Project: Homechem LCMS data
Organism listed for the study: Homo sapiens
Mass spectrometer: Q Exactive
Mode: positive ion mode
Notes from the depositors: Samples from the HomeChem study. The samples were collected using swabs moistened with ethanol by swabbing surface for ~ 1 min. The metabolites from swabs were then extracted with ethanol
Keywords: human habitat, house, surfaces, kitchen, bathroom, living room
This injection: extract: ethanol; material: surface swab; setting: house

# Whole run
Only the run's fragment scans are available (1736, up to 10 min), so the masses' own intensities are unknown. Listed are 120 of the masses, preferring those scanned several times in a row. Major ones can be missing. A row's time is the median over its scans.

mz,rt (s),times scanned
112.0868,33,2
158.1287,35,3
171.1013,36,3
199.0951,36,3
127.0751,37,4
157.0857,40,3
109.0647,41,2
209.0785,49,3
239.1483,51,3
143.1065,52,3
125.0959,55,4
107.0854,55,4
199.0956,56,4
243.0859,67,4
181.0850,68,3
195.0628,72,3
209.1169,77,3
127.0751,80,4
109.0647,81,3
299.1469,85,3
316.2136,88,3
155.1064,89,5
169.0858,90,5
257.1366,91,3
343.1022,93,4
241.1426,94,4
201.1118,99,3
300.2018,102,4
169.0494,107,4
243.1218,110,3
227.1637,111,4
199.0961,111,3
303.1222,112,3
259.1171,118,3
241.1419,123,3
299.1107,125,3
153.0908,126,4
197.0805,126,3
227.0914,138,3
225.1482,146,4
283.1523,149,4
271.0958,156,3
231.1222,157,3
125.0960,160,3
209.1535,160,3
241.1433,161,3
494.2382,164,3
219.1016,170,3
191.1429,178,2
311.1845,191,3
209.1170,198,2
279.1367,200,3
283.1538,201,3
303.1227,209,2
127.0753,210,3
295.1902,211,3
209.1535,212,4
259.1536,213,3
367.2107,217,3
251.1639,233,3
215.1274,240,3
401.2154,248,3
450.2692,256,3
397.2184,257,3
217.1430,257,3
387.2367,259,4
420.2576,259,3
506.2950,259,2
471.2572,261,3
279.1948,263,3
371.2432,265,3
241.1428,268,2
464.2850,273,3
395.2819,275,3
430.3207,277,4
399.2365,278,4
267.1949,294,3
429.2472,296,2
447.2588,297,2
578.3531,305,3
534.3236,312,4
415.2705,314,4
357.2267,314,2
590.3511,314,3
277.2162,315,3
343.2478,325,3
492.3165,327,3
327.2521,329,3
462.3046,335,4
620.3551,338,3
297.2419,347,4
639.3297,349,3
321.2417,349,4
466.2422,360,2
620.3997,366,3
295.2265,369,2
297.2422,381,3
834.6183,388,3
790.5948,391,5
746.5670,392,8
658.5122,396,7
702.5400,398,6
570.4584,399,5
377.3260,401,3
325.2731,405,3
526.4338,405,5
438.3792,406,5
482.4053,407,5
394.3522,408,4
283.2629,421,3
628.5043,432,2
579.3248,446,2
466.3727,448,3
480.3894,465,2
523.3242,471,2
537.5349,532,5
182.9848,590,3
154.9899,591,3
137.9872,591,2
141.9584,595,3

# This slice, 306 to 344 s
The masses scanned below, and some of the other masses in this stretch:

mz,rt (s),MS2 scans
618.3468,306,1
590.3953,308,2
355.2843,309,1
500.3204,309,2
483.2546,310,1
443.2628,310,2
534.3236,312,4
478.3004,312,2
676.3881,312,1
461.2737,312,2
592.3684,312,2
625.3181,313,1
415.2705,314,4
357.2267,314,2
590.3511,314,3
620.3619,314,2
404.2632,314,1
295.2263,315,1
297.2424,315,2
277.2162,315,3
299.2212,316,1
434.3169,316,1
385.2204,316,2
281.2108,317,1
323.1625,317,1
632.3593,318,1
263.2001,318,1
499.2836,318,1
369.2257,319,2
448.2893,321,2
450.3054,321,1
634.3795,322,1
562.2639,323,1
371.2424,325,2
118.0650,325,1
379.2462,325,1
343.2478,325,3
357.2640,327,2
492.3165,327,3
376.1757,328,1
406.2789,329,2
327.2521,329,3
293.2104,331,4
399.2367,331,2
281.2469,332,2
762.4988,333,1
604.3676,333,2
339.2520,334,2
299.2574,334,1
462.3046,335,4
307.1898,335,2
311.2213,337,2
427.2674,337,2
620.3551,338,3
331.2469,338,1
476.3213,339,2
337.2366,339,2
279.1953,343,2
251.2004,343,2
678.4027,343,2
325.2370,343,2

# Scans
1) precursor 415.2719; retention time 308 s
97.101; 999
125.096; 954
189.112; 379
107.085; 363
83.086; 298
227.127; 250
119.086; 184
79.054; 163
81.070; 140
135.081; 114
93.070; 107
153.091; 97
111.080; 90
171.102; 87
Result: Low-mass fragments fit 171.102 C9H15O3+, 119.086 C9H11+, 111.080 C7H11O+, 107.085 C8H11+, 97.101 C7H13+, 93.070 C7H9+, 83.086 C6H11+, 81.070 C6H9+, 79.054 C6H7+. No confident formula. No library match.

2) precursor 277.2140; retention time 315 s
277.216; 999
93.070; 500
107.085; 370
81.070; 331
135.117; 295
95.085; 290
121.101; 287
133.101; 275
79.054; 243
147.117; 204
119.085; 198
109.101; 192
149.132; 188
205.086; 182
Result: Low-mass fragments fit 149.132 C11H17+, 147.117 C11H15+, 135.117 C10H15+, 109.101 C8H13+, 95.085 C7H11+, 81.070 C6H9+. No confident formula. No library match.

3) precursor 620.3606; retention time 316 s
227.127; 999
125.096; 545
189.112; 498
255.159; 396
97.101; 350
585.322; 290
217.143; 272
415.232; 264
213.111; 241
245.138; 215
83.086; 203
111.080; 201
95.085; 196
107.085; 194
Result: Ion formula probably C30H54NO12+.
Assigned peaks: m/z 415.232 C21H35O8+; m/z 255.159 C14H23O4+; m/z 245.138 C12H21O5+; m/z 227.127 C12H19O4+; m/z 217.143 C11H21O4+; m/z 189.112 C9H17O4+; m/z 111.080 C7H11O+; m/z 107.085 C8H11+; m/z 97.101 C7H13+; m/z 95.085 C7H11+; m/z 83.086 C6H11+

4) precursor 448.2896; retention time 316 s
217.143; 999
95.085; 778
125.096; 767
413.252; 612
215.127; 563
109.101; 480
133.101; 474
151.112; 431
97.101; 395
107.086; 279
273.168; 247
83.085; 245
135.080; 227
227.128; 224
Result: Ion formula probably C22H42NO8+.
Assigned peaks: m/z 413.252 C22H37O7+ loss of H2O + NH3; m/z 273.168 C14H25O5+; m/z 227.128 C12H19O4+; m/z 217.143 C11H21O4+; m/z 215.127 C11H19O4+; m/z 151.112 C10H15O+; m/z 109.101 C8H13+; m/z 107.086 C8H11+; m/z 97.101 C7H13+; m/z 95.085 C7H11+; m/z 83.085 C6H11+

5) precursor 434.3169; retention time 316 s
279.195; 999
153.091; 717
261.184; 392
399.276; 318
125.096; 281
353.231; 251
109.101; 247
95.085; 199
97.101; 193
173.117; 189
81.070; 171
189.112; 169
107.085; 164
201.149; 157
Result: Low-mass fragments fit 173.117 C9H17O3+, 109.101 C8H13+, 107.085 C8H11+, 97.101 C7H13+, 95.085 C7H11+, 81.070 C6H9+. No confident formula. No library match.

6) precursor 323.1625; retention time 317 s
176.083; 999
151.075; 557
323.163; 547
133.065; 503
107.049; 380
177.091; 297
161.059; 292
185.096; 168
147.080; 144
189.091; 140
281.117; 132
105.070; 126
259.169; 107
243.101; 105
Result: Low-mass fragments fit 107.049 C7H7O+, 105.070 C8H9+. Candidate ion formulas, none certain: C21H23O3+, score 0.48. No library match.

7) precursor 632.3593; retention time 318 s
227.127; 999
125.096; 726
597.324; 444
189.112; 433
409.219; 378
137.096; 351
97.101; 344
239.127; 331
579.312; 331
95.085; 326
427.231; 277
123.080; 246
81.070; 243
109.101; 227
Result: Low-mass fragments fit 137.096 C9H13O+, 109.101 C8H13+, 97.101 C7H13+, 95.085 C7H11+, 81.070 C6H9+. Candidate ion formulas, none certain: C35H54NO7S+, score 0.16. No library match.

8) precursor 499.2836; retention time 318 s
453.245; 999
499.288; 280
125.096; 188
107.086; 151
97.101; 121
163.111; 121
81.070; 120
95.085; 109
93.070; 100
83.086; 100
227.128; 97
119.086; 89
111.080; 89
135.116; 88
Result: Low-mass fragments fit 163.111 C11H15O+, 135.116 C10H15+, 119.086 C9H11+, 111.080 C7H11O+, 107.086 C8H11+, 97.101 C7H13+, 95.085 C7H11+, 93.070 C7H9+, 83.086 C6H11+, 81.070 C6H9+. No confident formula. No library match.

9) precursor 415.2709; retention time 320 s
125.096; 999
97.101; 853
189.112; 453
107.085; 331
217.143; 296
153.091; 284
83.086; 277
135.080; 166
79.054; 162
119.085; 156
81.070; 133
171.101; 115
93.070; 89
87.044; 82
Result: Low-mass fragments fit 171.101 C9H15O3+, 119.085 C9H11+, 107.085 C8H11+, 97.101 C7H13+, 93.070 C7H9+, 87.044 C4H7O2+, 83.086 C6H11+, 81.070 C6H9+, 79.054 C6H7+. Candidate ion formulas, none certain: C21H40N2O4P+, score 0.11. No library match.

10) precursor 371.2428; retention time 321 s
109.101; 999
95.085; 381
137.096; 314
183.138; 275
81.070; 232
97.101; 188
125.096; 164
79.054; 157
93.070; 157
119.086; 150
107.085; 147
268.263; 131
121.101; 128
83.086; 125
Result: Ion C20H35O6+, likely [M+H]+ of C20H34O6; structure open.
Assigned peaks: m/z 183.138 C11H19O2+; m/z 137.096 C9H13O+; m/z 119.086 C9H11+; m/z 109.101 C8H13+; m/z 107.085 C8H11+; m/z 97.101 C7H13+; m/z 95.085 C7H11+; m/z 93.070 C7H9+; m/z 83.086 C6H11+; m/z 81.070 C6H9+; m/z 79.054 C6H7+
Possible structures for C20H34O6 [M+H]+ (probability): 6% CCC1OC(=O)C(C)C(=O)C(C)C(O)C(C)CCC(=O)C(C)C(O)C1C; 4% CC1CCCC2(C)OC2CCOC(=O)CC(O)C(C)(C)C(=O)C(C)C1O; 3% CCC1OC(=O)C(C)C(O)C(C)C(=O)C(C)CC(C)C(=O)CC(O)C1C; 87% not listed

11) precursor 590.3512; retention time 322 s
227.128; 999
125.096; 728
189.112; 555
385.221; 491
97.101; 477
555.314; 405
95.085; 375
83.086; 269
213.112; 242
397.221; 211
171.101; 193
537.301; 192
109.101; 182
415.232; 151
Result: Mass differences fit H2O + NH3 to 555.314. Low-mass fragments fit 171.101 C9H15O3+, 109.101 C8H13+, 97.101 C7H13+, 95.085 C7H11+, 83.086 C6H11+. Candidate ion formulas, none certain: C29H52NO11+, score 0.20. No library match.

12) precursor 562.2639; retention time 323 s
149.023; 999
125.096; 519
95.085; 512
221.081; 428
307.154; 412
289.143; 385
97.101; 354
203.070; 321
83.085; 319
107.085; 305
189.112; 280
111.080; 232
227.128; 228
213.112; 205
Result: Ion C29H40NO10+, likely [M+NH4]+ of C29H36O10; structure open.
Assigned peaks: m/z 307.154 C17H23O5+; m/z 289.143 C17H21O4+; m/z 227.128 C12H19O4+; m/z 221.081 C12H13O4+; m/z 213.112 C11H17O4+; m/z 203.070 C12H11O3+; m/z 189.112 C9H17O4+; m/z 149.023 C8H5O3+; m/z 111.080 C7H11O+; m/z 107.085 C8H11+; m/z 97.101 C7H13+; m/z 95.085 C7H11+; m/z 83.085 C6H11+

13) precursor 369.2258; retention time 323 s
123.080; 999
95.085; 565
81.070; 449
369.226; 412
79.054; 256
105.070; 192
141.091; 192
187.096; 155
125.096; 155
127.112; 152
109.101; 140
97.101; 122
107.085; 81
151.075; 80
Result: Ion formula probably C20H33O6+. Another ion of the same compound would help confirm this.
Assigned peaks: m/z 369.226 C20H33O6+ (precursor); m/z 187.096 C9H15O4+; m/z 151.075 C9H11O2+; m/z 141.091 C8H13O2+; m/z 127.112 C8H15O+; m/z 109.101 C8H13+; m/z 107.085 C8H11+; m/z 105.070 C8H9+; m/z 97.101 C7H13+; m/z 95.085 C7H11+; m/z 81.070 C6H9+; m/z 79.054 C6H7+

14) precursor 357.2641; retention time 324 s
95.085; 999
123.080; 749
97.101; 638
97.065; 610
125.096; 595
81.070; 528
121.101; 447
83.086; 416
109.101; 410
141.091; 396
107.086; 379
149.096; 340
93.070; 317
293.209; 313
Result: Ion C20H37O5+, likely [M+H]+ of C20H36O5; structure open.
Assigned peaks: m/z 149.096 C10H13O+; m/z 141.091 C8H13O2+; m/z 109.101 C8H13+; m/z 107.086 C8H11+; m/z 97.101 C7H13+; m/z 97.065 C6H9O+; m/z 95.085 C7H11+; m/z 93.070 C7H9+; m/z 83.086 C6H11+; m/z 81.070 C6H9+

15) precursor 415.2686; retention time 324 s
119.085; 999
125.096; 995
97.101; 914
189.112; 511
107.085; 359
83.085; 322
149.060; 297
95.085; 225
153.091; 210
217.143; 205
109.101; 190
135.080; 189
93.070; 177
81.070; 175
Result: Ion formula probably C22H39O7+. Another ion of the same compound would help confirm this.
Assigned peaks: m/z 217.143 C11H21O4+; m/z 189.112 C9H17O4+; m/z 153.091 C9H13O2+; m/z 149.060 C9H9O2+; m/z 119.085 C9H11+; m/z 109.101 C8H13+; m/z 107.085 C8H11+; m/z 97.101 C7H13+; m/z 95.085 C7H11+; m/z 93.070 C7H9+; m/z 83.085 C6H11+; m/z 81.070 C6H9+

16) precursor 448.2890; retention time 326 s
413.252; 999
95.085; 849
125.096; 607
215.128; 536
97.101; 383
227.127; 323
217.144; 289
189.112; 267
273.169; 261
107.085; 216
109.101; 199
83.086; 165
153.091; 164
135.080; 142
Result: Ion formula probably C22H42NO8+.
Assigned peaks: m/z 413.252 C22H37O7+ loss of H2O + NH3; m/z 273.169 C14H25O5+; m/z 227.127 C12H19O4+; m/z 217.144 C11H21O4+; m/z 215.128 C11H19O4+; m/z 189.112 C9H17O4+; m/z 153.091 C9H13O2+; m/z 109.101 C8H13+; m/z 107.085 C8H11+; m/z 97.101 C7H13+; m/z 95.085 C7H11+; m/z 83.086 C6H11+

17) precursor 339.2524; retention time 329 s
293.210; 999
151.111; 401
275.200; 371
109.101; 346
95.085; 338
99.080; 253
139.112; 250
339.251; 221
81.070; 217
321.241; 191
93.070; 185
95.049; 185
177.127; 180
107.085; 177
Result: A weak lead: FA 18:3;O2 ethyl ester, C20H34O4, [M+H]+.
Assigned peaks: m/z 339.251 C20H35O4+ (precursor); m/z 321.241 C20H33O3+ loss of H2O; m/z 293.210 C18H29O3+ loss of C2H6O; m/z 275.200 C18H27O2+; m/z 177.127 C12H17O+; m/z 151.111 C10H15O+; m/z 139.112 C9H15O+; m/z 109.101 C8H13+; m/z 107.085 C8H11+; m/z 99.080 C6H11O+; m/z 95.085 C7H11+; m/z 95.049 C6H7O+; m/z 93.070 C7H9+; m/z 81.070 C6H9+

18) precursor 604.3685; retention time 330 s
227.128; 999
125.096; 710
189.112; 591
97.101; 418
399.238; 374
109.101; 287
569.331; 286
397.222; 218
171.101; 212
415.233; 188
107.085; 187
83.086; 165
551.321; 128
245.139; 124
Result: Ion formula probably C30H54NO11+.
Assigned peaks: m/z 569.331 C30H49O10+ loss of H2O + NH3; m/z 551.321 C30H47O9+ loss of 2 H2O + NH3; m/z 415.233 C21H35O8+; m/z 399.238 C21H35O7+; m/z 397.222 C21H33O7+; m/z 245.139 C12H21O5+; m/z 227.128 C12H19O4+; m/z 189.112 C9H17O4+; m/z 171.101 C9H15O3+; m/z 109.101 C8H13+; m/z 107.085 C8H11+; m/z 97.101 C7H13+; m/z 83.086 C6H11+

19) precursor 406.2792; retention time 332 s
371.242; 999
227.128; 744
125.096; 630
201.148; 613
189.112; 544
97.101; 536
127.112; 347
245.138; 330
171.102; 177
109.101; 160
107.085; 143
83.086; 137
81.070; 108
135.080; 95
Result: Ion formula probably C20H40NO7+.
Assigned peaks: m/z 371.242 C20H35O6+ loss of H2O + NH3; m/z 245.138 C12H21O5+; m/z 201.148 C11H21O3+; m/z 189.112 C9H17O4+; m/z 171.102 C9H15O3+; m/z 127.112 C8H15O+; m/z 109.101 C8H13+; m/z 107.085 C8H11+; m/z 97.101 C7H13+; m/z 83.086 C6H11+; m/z 81.070 C6H9+

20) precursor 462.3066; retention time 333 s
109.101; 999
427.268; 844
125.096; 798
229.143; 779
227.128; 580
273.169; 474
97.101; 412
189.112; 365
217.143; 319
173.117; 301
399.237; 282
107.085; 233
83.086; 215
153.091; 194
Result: Ion C23H44NO8+, likely [M+NH4]+ of C23H40O8; structure open.
Assigned peaks: m/z 427.268 C23H39O7+ loss of H2O + NH3; m/z 399.237 C21H35O7+; m/z 273.169 C14H25O5+; m/z 229.143 C12H21O4+; m/z 227.128 C12H19O4+; m/z 217.143 C11H21O4+; m/z 189.112 C9H17O4+; m/z 173.117 C9H17O3+; m/z 153.091 C9H13O2+; m/z 109.101 C8H13+; m/z 107.085 C8H11+; m/z 97.101 C7H13+; m/z 83.086 C6H11+

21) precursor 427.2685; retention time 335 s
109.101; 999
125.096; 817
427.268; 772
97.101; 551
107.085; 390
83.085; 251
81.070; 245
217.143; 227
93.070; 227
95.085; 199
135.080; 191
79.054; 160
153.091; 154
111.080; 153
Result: Appears at about the same time as scan 20, and together they fit one molecule, C23H40O8, as [M+NH4]+ there and [M+H-H2O]+ here. Without that clue: Candidate ion formulas, none certain: C23H39O7+, score 0.86. Under C23H39O7+: peaks explained: 217.143 C11H21O4+, 153.091 C9H13O2+, 111.080 C7H11O+, 109.101 C8H13+, 107.085 C8H11+, 97.101 C7H13+, 95.085 C7H11+, 93.070 C7H9+, 83.085 C6H11+, 81.070 C6H9+, 79.054 C6H7+. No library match. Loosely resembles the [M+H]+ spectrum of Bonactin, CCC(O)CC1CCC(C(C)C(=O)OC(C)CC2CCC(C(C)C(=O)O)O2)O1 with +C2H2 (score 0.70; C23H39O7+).

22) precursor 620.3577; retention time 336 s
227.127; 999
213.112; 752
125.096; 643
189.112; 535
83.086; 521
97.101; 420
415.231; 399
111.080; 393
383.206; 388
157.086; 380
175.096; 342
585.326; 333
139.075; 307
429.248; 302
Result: Low-mass fragments fit 157.086 C8H13O3+, 111.080 C7H11O+, 97.101 C7H13+, 83.086 C6H11+. No confident formula. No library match.

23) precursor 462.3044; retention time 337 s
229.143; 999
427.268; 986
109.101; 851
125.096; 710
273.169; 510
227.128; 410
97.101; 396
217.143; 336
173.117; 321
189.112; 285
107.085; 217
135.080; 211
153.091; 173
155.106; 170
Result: Ion C23H44NO8+, likely [M+NH4]+ of C23H40O8; structure open.
Assigned peaks: m/z 427.268 C23H39O7+ loss of H2O + NH3; m/z 273.169 C14H25O5+; m/z 229.143 C12H21O4+; m/z 227.128 C12H19O4+; m/z 217.143 C11H21O4+; m/z 189.112 C9H17O4+; m/z 173.117 C9H17O3+; m/z 155.106 C9H15O2+; m/z 153.091 C9H13O2+; m/z 109.101 C8H13+; m/z 107.085 C8H11+; m/z 97.101 C7H13+

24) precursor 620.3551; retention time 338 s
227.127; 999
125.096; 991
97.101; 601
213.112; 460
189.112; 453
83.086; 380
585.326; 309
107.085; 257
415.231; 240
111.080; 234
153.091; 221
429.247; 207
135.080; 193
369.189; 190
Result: Low-mass fragments fit 111.080 C7H11O+, 107.085 C8H11+, 97.101 C7H13+, 83.086 C6H11+. No confident formula. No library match.

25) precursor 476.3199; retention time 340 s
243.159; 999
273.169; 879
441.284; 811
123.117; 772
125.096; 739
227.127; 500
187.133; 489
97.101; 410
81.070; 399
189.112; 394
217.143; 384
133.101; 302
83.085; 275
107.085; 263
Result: Ion C24H46NO8+, likely [M+NH4]+ of C24H42O8; structure open.
Assigned peaks: m/z 441.284 C24H41O7+ loss of H2O + NH3; m/z 273.169 C14H25O5+; m/z 243.159 C13H23O4+; m/z 227.127 C12H19O4+; m/z 217.143 C11H21O4+; m/z 189.112 C9H17O4+; m/z 187.133 C10H19O3+; m/z 123.117 C9H15+; m/z 107.085 C8H11+; m/z 97.101 C7H13+; m/z 83.085 C6H11+; m/z 81.070 C6H9+

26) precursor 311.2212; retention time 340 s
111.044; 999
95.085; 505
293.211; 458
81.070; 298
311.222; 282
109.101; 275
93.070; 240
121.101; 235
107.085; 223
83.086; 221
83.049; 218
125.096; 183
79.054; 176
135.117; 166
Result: Ion formula C18H31O4+; adduct and structure open. Likely class: Fatty Acyls.
Assigned peaks: m/z 311.222 C18H31O4+ (precursor); m/z 293.211 C18H29O3+ loss of H2O; m/z 135.117 C10H15+; m/z 111.044 C6H7O2+; m/z 109.101 C8H13+; m/z 107.085 C8H11+; m/z 95.085 C7H11+; m/z 93.070 C7H9+; m/z 83.086 C6H11+; m/z 83.049 C5H7O+; m/z 81.070 C6H9+; m/z 79.054 C6H7+

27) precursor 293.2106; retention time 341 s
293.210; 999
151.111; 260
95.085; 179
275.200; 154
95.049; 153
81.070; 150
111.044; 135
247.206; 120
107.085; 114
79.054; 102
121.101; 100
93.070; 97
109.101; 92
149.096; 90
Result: Ion formula C18H29O3+; adduct and structure open.
Assigned peaks: m/z 293.210 C18H29O3+ (precursor); m/z 275.200 C18H27O2+ loss of H2O; m/z 247.206 C17H27O+ loss of CH2O2; m/z 151.111 C10H15O+; m/z 149.096 C10H13O+; m/z 111.044 C6H7O2+; m/z 109.101 C8H13+; m/z 107.085 C8H11+; m/z 95.085 C7H11+; m/z 95.049 C6H7O+; m/z 93.070 C7H9+; m/z 81.070 C6H9+; m/z 79.054 C6H7+

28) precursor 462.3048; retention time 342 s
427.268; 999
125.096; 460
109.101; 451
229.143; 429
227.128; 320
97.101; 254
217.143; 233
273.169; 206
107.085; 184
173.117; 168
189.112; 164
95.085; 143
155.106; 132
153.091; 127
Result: Ion C23H44NO8+, likely [M+NH4]+ of C23H40O8; structure open.
Assigned peaks: m/z 427.268 C23H39O7+ loss of H2O + NH3; m/z 273.169 C14H25O5+; m/z 229.143 C12H21O4+; m/z 227.128 C12H19O4+; m/z 217.143 C11H21O4+; m/z 189.112 C9H17O4+; m/z 173.117 C9H17O3+; m/z 155.106 C9H15O2+; m/z 153.091 C9H13O2+; m/z 109.101 C8H13+; m/z 107.085 C8H11+; m/z 97.101 C7H13+; m/z 95.085 C7H11+

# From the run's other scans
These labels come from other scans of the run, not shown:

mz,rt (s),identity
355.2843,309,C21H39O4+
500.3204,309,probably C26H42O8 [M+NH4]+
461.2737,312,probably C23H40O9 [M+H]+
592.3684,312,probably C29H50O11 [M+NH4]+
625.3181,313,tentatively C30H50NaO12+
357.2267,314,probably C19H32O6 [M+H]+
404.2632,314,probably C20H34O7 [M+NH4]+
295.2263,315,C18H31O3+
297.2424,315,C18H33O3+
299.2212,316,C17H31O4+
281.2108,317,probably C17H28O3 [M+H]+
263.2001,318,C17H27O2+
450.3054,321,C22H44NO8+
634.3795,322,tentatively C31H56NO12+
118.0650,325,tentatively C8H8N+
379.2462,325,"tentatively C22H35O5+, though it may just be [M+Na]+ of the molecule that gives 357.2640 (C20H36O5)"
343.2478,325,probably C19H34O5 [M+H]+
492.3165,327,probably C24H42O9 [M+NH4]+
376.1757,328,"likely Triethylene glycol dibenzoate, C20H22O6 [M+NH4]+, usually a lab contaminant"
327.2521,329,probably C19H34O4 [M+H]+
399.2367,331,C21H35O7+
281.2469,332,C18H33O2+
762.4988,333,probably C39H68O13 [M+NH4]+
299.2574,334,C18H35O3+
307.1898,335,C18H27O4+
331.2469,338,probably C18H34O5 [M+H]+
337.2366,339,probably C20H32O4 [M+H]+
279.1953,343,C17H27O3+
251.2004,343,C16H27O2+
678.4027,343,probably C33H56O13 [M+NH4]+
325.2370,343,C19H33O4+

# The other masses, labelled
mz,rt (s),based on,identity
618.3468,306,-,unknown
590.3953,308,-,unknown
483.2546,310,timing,probably [M+Na]+ of the molecule that gives 461.2737 (C23H40O9)
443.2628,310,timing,probably [M+H-H2O]+ of the molecule that gives 461.2737 (C23H40O9)
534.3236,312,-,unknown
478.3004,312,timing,probably [M+NH4]+ of the molecule that gives 461.2737 (C23H40O9)
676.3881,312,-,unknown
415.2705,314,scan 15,tentatively C22H39O7+
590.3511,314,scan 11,unknown
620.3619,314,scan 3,tentatively C30H54NO12+
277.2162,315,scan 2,unknown
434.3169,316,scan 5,unknown
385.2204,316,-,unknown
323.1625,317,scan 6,unknown
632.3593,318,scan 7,unknown
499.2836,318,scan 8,unknown
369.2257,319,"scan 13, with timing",probably [M+H-H2O]+ of the molecule that gives 404.2632 (C20H34O7)
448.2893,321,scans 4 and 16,tentatively C22H42NO8+
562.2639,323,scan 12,probably C29H36O10 [M+NH4]+
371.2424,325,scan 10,probably C20H34O6 [M+H]+
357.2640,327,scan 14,probably C20H36O5 [M+H]+
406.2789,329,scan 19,tentatively C20H40NO7+
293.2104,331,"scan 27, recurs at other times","C18H29O3+ (perhaps background, or a peak's tail)"
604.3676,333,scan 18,tentatively C30H54NO11+
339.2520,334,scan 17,"tentatively FA 18:3;O2 ethyl ester, C20H34O4 [M+H]+"
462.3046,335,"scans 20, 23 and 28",probably C23H40O8 [M+NH4]+
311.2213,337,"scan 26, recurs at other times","C18H31O4+ (perhaps background, or a peak's tail)"
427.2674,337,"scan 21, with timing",probably [M+H-H2O]+ of the molecule that gives 462.3046 (C23H40O8)
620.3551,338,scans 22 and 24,unknown
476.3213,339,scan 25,probably C24H42O8 [M+NH4]+

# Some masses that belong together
- At 312 s, 4 masses probably come from one molecule, C23H40O9: 461.2737 [M+H]+, 483.2546 [M+Na]+, 478.3004 [M+NH4]+ and 443.2628 [M+H-H2O]+.
- At 314 s, 2 masses probably come from one molecule, C20H34O7: 404.2632 [M+NH4]+ and 369.2257 [M+H-H2O]+.
- At 335 s, 2 masses probably come from one molecule, C23H40O8: 462.3046 [M+NH4]+ and 427.2674 [M+H-H2O]+.